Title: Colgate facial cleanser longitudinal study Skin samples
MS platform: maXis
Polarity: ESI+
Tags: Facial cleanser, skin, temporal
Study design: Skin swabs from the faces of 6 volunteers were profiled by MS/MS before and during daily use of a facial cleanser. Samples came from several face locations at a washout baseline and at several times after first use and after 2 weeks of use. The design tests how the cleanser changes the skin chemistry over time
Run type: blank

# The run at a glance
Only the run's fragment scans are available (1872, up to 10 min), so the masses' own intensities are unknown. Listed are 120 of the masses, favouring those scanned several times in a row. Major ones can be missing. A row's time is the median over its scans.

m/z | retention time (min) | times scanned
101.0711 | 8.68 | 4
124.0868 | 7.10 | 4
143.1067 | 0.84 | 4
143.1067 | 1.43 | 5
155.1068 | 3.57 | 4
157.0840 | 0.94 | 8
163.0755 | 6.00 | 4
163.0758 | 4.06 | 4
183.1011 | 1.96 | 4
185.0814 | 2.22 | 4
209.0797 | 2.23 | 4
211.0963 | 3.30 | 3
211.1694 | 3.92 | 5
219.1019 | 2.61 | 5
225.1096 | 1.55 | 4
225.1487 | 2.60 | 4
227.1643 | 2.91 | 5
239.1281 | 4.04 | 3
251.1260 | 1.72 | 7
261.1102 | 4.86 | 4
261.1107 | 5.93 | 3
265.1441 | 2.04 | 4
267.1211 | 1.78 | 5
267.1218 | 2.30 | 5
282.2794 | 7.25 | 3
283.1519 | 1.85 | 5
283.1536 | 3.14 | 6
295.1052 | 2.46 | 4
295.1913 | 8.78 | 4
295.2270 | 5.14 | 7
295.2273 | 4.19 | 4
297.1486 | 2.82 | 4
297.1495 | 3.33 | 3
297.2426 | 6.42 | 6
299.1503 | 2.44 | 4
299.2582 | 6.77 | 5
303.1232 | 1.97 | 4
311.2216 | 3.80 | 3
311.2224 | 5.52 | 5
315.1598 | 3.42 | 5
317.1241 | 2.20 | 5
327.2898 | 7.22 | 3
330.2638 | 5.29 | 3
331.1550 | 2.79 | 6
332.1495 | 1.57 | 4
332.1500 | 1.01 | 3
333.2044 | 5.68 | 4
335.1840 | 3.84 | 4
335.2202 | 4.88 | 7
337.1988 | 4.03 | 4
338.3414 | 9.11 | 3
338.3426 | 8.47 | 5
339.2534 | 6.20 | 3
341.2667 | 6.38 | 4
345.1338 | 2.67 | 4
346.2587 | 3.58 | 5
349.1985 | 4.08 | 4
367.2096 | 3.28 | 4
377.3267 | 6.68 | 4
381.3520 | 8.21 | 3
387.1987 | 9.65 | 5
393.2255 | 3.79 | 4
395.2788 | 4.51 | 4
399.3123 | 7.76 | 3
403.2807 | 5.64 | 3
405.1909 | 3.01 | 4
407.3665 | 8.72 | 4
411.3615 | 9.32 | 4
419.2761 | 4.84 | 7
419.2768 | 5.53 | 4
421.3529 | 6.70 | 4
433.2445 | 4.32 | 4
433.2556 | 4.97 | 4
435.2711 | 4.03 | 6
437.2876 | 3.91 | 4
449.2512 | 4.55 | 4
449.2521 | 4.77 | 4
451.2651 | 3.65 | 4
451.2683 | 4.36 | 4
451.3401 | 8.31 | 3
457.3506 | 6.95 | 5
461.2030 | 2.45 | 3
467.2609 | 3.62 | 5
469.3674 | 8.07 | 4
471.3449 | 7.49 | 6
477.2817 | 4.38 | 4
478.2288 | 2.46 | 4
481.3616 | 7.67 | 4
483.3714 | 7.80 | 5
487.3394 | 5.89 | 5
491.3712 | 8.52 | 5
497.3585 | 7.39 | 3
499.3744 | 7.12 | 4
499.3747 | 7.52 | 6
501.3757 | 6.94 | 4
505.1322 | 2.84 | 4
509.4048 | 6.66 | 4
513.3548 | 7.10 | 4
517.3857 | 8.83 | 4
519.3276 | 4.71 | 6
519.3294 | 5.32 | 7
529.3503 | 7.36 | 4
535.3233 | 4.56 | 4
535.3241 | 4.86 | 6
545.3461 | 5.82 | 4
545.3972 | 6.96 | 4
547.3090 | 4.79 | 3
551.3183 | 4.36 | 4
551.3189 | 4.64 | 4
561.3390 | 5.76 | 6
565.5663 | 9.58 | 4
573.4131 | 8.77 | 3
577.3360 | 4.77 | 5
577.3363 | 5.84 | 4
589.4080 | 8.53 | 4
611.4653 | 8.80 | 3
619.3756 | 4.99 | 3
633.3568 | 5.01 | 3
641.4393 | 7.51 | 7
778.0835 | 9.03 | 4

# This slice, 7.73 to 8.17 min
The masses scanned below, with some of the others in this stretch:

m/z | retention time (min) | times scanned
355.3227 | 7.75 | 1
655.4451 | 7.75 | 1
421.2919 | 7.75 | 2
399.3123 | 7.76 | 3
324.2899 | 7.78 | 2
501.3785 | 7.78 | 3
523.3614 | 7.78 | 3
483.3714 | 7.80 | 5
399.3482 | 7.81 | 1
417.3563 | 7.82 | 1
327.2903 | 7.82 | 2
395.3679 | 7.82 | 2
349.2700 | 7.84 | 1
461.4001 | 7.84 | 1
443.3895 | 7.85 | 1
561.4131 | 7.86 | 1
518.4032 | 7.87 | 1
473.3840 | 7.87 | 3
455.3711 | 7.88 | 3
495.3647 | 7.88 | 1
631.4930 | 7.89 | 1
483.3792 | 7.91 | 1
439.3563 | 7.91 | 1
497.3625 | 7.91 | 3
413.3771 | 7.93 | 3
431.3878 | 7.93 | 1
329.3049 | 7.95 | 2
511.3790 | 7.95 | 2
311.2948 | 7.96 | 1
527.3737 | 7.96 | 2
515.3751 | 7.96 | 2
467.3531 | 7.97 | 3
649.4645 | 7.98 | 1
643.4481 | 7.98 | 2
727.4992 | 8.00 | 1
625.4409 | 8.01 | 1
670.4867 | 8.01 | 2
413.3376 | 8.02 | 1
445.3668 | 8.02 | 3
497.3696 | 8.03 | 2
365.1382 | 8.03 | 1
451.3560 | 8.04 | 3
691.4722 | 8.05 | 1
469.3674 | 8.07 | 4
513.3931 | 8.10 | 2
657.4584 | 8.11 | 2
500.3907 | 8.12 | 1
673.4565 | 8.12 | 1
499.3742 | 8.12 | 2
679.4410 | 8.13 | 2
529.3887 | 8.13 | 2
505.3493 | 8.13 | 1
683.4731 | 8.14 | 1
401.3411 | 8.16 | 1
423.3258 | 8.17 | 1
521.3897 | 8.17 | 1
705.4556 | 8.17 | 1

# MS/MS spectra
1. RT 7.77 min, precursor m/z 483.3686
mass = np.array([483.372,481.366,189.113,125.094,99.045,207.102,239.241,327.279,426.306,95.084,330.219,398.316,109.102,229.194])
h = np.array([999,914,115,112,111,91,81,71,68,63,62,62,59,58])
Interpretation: Low-mass fragments fit 109.102 C8H13+, 99.045 C5H7O2+. Formula: undetermined. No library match.

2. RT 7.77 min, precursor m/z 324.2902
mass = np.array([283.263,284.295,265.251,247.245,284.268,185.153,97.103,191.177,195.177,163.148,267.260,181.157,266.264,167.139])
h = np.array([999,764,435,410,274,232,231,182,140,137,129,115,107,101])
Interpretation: Ion formula C20H38NO2+; adduct and structure open. This scan alone may not settle the call.
Fragment ions:
- 283.263 C18H35O2+ loss of C2H3N
- 265.251 C18H33O+ loss of C2H5NO
- 185.153 C11H21O2+ loss of C9H17N
- 163.148 C12H19+ loss of C8H19NO2

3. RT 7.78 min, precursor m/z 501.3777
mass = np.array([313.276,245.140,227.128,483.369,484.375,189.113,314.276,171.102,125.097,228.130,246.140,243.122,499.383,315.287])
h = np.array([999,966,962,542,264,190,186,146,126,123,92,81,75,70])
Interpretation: Ion formula probably C28H53O7+.
Fragment ions:
- 483.369 C28H51O6+ loss of H2O
- 315.287 C19H39O3+ loss of C9H14O4
- 313.276 C19H37O3+ loss of C9H16O4
- 243.122 C12H19O5+
- 227.128 C12H19O4+
- 189.113 C9H17O4+
- 171.102 C9H15O3+
- 125.097 C8H13O+

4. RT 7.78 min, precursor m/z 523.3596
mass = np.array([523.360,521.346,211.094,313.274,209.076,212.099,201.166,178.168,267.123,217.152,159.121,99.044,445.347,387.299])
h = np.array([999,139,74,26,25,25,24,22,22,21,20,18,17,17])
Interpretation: Ion formula probably C28H52NaO7+. This scan alone may not settle the call.

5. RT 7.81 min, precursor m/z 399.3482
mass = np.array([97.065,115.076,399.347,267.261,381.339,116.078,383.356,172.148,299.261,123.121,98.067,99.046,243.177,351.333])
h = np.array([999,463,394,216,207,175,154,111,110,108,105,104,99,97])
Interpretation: Ion formula probably C24H47O4+.
Fragment ions:
- 399.347 C24H47O4+ precursor
- 381.339 C24H45O3+ loss of H2O
- 115.076 C6H11O2+
- 97.065 C6H9O+
Chance of each structure for C24H46O4 [M+H]+:
- 3-octadecanoyloxyhexanoic acid, CCCCCCCCCCCCCCCCCC(=O)OC(CCC)CC(=O)O, p=0.13
- none of these, p=0.87

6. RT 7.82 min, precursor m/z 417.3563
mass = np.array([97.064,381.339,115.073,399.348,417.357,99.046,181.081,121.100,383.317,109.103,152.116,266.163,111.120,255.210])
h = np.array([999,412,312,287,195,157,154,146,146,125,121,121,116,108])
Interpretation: Ion formula probably C24H49O5+.
Fragment ions:
- 417.357 C24H49O5+ precursor
- 399.348 C24H47O4+ loss of H2O
- 383.317 C23H43O4+
- 381.339 C24H45O3+ loss of 2 H2O
- 121.100 C9H13+
- 97.064 C6H9O+

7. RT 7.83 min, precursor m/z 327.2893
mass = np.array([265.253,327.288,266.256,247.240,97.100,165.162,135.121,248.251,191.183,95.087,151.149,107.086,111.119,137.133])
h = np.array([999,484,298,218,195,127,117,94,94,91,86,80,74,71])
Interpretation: C20H39O3+; most likely C20H38O3 as [M+H]+. No structure assigned.
Fragment ions:
- 327.288 C20H39O3+ precursor
- 265.253 C18H33O+ loss of C2H6O2
- 247.240 C18H31+
- 165.162 C12H21+ loss of C8H18O3
- 151.149 C11H19+ loss of C9H20O3
- 137.133 C10H17+ loss of C10H22O3
- 107.086 C8H11+

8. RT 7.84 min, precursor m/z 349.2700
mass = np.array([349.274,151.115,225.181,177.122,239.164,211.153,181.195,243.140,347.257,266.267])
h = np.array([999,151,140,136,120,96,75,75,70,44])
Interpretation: Elutes with scan 7, and the two masses fit one molecule, C20H38O3, as [M+H]+ there and [M+Na]+ here. From this scan alone: Ion formula probably C22H37O3+. This scan alone may not settle the call.

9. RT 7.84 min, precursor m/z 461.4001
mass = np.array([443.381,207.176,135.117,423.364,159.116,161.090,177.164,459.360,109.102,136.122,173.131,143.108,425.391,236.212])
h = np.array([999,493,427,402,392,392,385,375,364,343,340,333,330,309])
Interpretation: Ion formula probably C30H53O3+. This scan alone may not settle the call. Some main peaks are unassigned, so the spectrum may be mixed.

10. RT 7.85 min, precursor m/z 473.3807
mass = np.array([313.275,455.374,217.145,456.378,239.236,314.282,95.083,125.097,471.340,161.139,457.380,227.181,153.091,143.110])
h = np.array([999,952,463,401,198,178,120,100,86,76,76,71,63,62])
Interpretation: Ion formula probably C27H53O6+.
Fragment ions:
- 455.374 C27H51O5+ loss of H2O
- 313.275 C19H37O3+ loss of C8H16O3
- 239.236 C16H31O+
- 227.181 C17H23+
- 153.091 C9H13O2+

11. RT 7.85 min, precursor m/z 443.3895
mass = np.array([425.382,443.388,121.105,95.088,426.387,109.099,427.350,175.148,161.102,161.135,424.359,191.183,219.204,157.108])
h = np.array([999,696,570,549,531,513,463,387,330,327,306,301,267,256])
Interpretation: Ion formula probably C30H51O2+. Some main peaks are unassigned, so the spectrum may be mixed.

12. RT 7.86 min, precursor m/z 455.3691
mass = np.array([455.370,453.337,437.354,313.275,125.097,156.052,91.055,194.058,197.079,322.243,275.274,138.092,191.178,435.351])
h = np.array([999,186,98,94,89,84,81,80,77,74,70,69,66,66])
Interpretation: Ion formula probably C27H51O5+. Another ion of the same compound would help confirm this.

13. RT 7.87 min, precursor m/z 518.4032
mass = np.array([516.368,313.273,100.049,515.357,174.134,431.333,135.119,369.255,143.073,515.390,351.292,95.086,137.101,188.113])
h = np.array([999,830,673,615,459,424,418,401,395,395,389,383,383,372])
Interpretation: Ion formula probably C28H56NO7+. This scan alone may not settle the call.

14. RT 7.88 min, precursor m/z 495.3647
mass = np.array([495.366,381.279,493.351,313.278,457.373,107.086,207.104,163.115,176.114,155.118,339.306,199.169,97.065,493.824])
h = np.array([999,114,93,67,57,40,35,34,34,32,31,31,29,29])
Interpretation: Ion formula C27H52NaO6+; adduct and structure open. Another ion of the same compound would help confirm this.

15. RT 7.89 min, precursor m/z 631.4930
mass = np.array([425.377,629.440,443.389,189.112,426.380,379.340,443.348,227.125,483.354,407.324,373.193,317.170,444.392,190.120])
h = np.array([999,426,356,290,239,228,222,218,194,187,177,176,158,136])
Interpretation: Ion formula probably C39H67O6+.
Fragment ions:
- 443.389 C30H51O2+ loss of C9H16O4
- 443.348 C29H47O3+ loss of C10H20O3
- 425.377 C30H49O+
- 189.112 C9H17O4+
Chance of each structure for C39H66O6 [M+H]+:
- CCCCCCOC(=O)CC(=O)OC1CCC2(C)C(CCC3(C)C2CCC2C(C4(C)CCC(C(C)(C)O)O4)CCC23C)C1(C)C, p=0.29
- none of these, p=0.71

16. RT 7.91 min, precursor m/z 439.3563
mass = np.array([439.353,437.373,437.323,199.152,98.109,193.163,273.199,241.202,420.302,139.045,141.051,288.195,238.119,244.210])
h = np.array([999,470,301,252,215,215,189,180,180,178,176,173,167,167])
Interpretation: Ion formula probably C30H47O2+. This scan alone may not settle the call. Some main peaks are unassigned, so the spectrum may be mixed.

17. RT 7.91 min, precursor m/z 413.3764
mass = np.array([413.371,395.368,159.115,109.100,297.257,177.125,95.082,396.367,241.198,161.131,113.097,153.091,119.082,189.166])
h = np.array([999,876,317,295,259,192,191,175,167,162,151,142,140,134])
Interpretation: Losses from the precursor: H2O to 395.368. Low-mass fragments fit 113.097 C7H13O+. Formula: undetermined. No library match.

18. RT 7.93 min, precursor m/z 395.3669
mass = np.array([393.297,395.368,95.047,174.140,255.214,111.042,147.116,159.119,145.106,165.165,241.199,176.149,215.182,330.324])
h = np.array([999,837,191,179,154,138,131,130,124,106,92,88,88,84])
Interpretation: Ion formula probably C29H47+. May be an in-source fragment. Some main peaks are unassigned, so the spectrum may be mixed.

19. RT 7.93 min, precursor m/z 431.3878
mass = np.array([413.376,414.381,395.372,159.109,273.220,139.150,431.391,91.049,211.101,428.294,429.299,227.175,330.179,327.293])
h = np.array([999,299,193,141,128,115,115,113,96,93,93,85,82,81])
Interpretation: Ion formula C29H51O2+; adduct and structure open.
Fragment ions:
- 431.391 C29H51O2+ precursor
- 413.376 C29H49O+ loss of H2O
- 273.220 C19H29O+ loss of C10H22O

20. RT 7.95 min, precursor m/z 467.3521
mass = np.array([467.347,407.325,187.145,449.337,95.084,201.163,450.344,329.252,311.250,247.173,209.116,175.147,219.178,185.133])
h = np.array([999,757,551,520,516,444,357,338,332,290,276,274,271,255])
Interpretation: Ion formula probably C31H47O3+. Some main peaks are unassigned, so the spectrum may be mixed.

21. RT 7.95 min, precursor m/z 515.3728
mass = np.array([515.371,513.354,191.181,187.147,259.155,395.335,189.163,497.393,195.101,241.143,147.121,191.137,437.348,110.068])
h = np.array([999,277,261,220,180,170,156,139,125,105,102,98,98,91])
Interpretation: Ion formula probably C32H51O5+.

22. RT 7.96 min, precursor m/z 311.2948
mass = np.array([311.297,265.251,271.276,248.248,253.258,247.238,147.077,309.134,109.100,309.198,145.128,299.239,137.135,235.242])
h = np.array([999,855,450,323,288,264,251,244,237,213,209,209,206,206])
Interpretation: Losses from the precursor: C2H6O to 265.251. Formula: undetermined. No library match.

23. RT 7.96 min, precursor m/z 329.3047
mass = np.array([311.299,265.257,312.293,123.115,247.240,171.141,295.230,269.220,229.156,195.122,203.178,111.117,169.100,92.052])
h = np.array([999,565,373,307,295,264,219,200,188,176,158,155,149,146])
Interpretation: C20H41O3+; most likely C20H40O3 as [M+H]+. No structure assigned. Some main peaks are unassigned, so the spectrum may be mixed.

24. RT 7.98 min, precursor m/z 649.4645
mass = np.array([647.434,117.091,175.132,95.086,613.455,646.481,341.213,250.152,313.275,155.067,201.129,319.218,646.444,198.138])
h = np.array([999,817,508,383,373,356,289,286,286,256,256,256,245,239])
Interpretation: Low-mass fragments fit 95.086 C7H11+. Formula: undetermined. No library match.

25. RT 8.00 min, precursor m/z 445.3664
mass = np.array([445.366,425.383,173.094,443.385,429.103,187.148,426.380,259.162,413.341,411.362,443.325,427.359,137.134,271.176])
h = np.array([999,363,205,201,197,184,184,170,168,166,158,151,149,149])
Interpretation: Ion formula probably C29H49O3+. Some main peaks are unassigned, so the spectrum may be mixed.

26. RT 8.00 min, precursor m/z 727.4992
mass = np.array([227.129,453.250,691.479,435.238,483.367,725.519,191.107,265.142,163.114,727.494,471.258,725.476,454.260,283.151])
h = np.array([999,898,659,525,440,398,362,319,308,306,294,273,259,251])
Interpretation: Losses from the precursor: 2 H2O to 691.479. Formula: undetermined. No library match.

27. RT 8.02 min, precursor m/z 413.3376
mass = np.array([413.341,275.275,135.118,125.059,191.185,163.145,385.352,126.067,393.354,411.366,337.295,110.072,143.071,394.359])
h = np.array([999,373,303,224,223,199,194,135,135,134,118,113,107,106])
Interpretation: Ion formula probably C28H45O2+. This scan alone may not settle the call.

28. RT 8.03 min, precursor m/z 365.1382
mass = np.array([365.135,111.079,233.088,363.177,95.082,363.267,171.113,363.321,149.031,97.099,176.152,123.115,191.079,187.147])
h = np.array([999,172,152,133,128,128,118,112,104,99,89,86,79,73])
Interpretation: Ion formula probably C20H22NaO5+. This scan alone may not settle the call.

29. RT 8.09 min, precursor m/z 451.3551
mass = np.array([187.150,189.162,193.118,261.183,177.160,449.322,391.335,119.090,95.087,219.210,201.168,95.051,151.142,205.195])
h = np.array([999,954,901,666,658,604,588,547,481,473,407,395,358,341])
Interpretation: Ion formula C31H47O2+; adduct and structure open.

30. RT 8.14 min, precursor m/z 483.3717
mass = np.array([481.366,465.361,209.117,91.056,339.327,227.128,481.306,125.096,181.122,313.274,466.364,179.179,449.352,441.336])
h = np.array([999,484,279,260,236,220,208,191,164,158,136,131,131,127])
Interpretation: Losses from the precursor: H2O to 465.361. Formula: undetermined. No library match.

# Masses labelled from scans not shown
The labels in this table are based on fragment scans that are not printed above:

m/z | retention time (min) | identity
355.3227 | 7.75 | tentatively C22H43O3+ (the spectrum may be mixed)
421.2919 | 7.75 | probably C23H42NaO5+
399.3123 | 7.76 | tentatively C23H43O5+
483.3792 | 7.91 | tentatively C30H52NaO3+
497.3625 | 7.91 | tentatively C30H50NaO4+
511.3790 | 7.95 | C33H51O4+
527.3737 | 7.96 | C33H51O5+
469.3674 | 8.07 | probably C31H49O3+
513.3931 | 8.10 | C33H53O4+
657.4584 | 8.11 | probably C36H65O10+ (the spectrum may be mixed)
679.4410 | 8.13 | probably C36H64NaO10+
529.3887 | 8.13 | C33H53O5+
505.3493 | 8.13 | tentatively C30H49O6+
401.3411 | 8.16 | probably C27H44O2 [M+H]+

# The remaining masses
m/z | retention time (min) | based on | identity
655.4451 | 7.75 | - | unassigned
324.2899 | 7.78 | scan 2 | probably C20H38NO2+
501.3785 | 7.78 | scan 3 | tentatively C28H53O7+
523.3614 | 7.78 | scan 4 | tentatively C28H52NaO7+
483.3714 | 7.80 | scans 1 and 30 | unassigned
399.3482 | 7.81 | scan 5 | tentatively C24H47O4+
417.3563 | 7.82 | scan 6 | tentatively C24H49O5+
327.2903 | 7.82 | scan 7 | probably C20H38O3 [M+H]+
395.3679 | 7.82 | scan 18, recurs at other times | tentatively C29H47+ (the spectrum may be mixed) (perhaps background, or a peak's tail)
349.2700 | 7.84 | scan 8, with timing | tentatively C22H37O3+, though it may just be [M+Na]+ of the molecule that gives 327.2903 (C20H38O3)
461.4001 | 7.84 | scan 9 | tentatively C30H53O3+ (the spectrum may be mixed)
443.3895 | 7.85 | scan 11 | tentatively C30H51O2+ (the spectrum may be mixed)
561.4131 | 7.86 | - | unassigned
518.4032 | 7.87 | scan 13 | tentatively C28H56NO7+
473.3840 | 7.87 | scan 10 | tentatively C27H53O6+
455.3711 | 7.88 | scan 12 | tentatively C27H51O5+
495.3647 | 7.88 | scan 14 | probably C27H52NaO6+
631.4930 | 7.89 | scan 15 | tentatively C39H67O6+
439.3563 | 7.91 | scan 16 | tentatively C30H47O2+ (the spectrum may be mixed)
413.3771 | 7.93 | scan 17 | unassigned
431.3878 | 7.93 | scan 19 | C29H51O2+
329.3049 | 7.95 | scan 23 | probably C20H40O3 [M+H]+ (the spectrum may be mixed)
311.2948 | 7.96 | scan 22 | unassigned
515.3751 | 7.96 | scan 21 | tentatively C32H51O5+
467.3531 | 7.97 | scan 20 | tentatively C31H47O3+ (the spectrum may be mixed)
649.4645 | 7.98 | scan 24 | unassigned
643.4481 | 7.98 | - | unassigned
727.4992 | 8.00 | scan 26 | unassigned
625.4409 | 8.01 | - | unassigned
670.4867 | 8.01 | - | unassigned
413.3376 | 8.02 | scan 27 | tentatively C28H45O2+
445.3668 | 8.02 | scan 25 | tentatively C29H49O3+ (the spectrum may be mixed)
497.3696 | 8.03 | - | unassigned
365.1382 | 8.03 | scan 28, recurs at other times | tentatively C20H22NaO5+ (perhaps background, or a peak's tail)
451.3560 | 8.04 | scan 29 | probably C31H47O2+
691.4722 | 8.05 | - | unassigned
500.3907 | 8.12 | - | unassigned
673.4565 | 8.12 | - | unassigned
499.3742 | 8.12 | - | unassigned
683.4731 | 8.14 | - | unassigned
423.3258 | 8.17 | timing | probably [M+Na]+ of the molecule that gives 401.3411 (C27H44O2)
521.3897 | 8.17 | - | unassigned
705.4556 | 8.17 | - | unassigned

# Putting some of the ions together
- At 8.16 min, 2 masses probably come from one molecule, C27H44O2: 401.3411 [M+H]+ and 423.3258 [M+Na]+.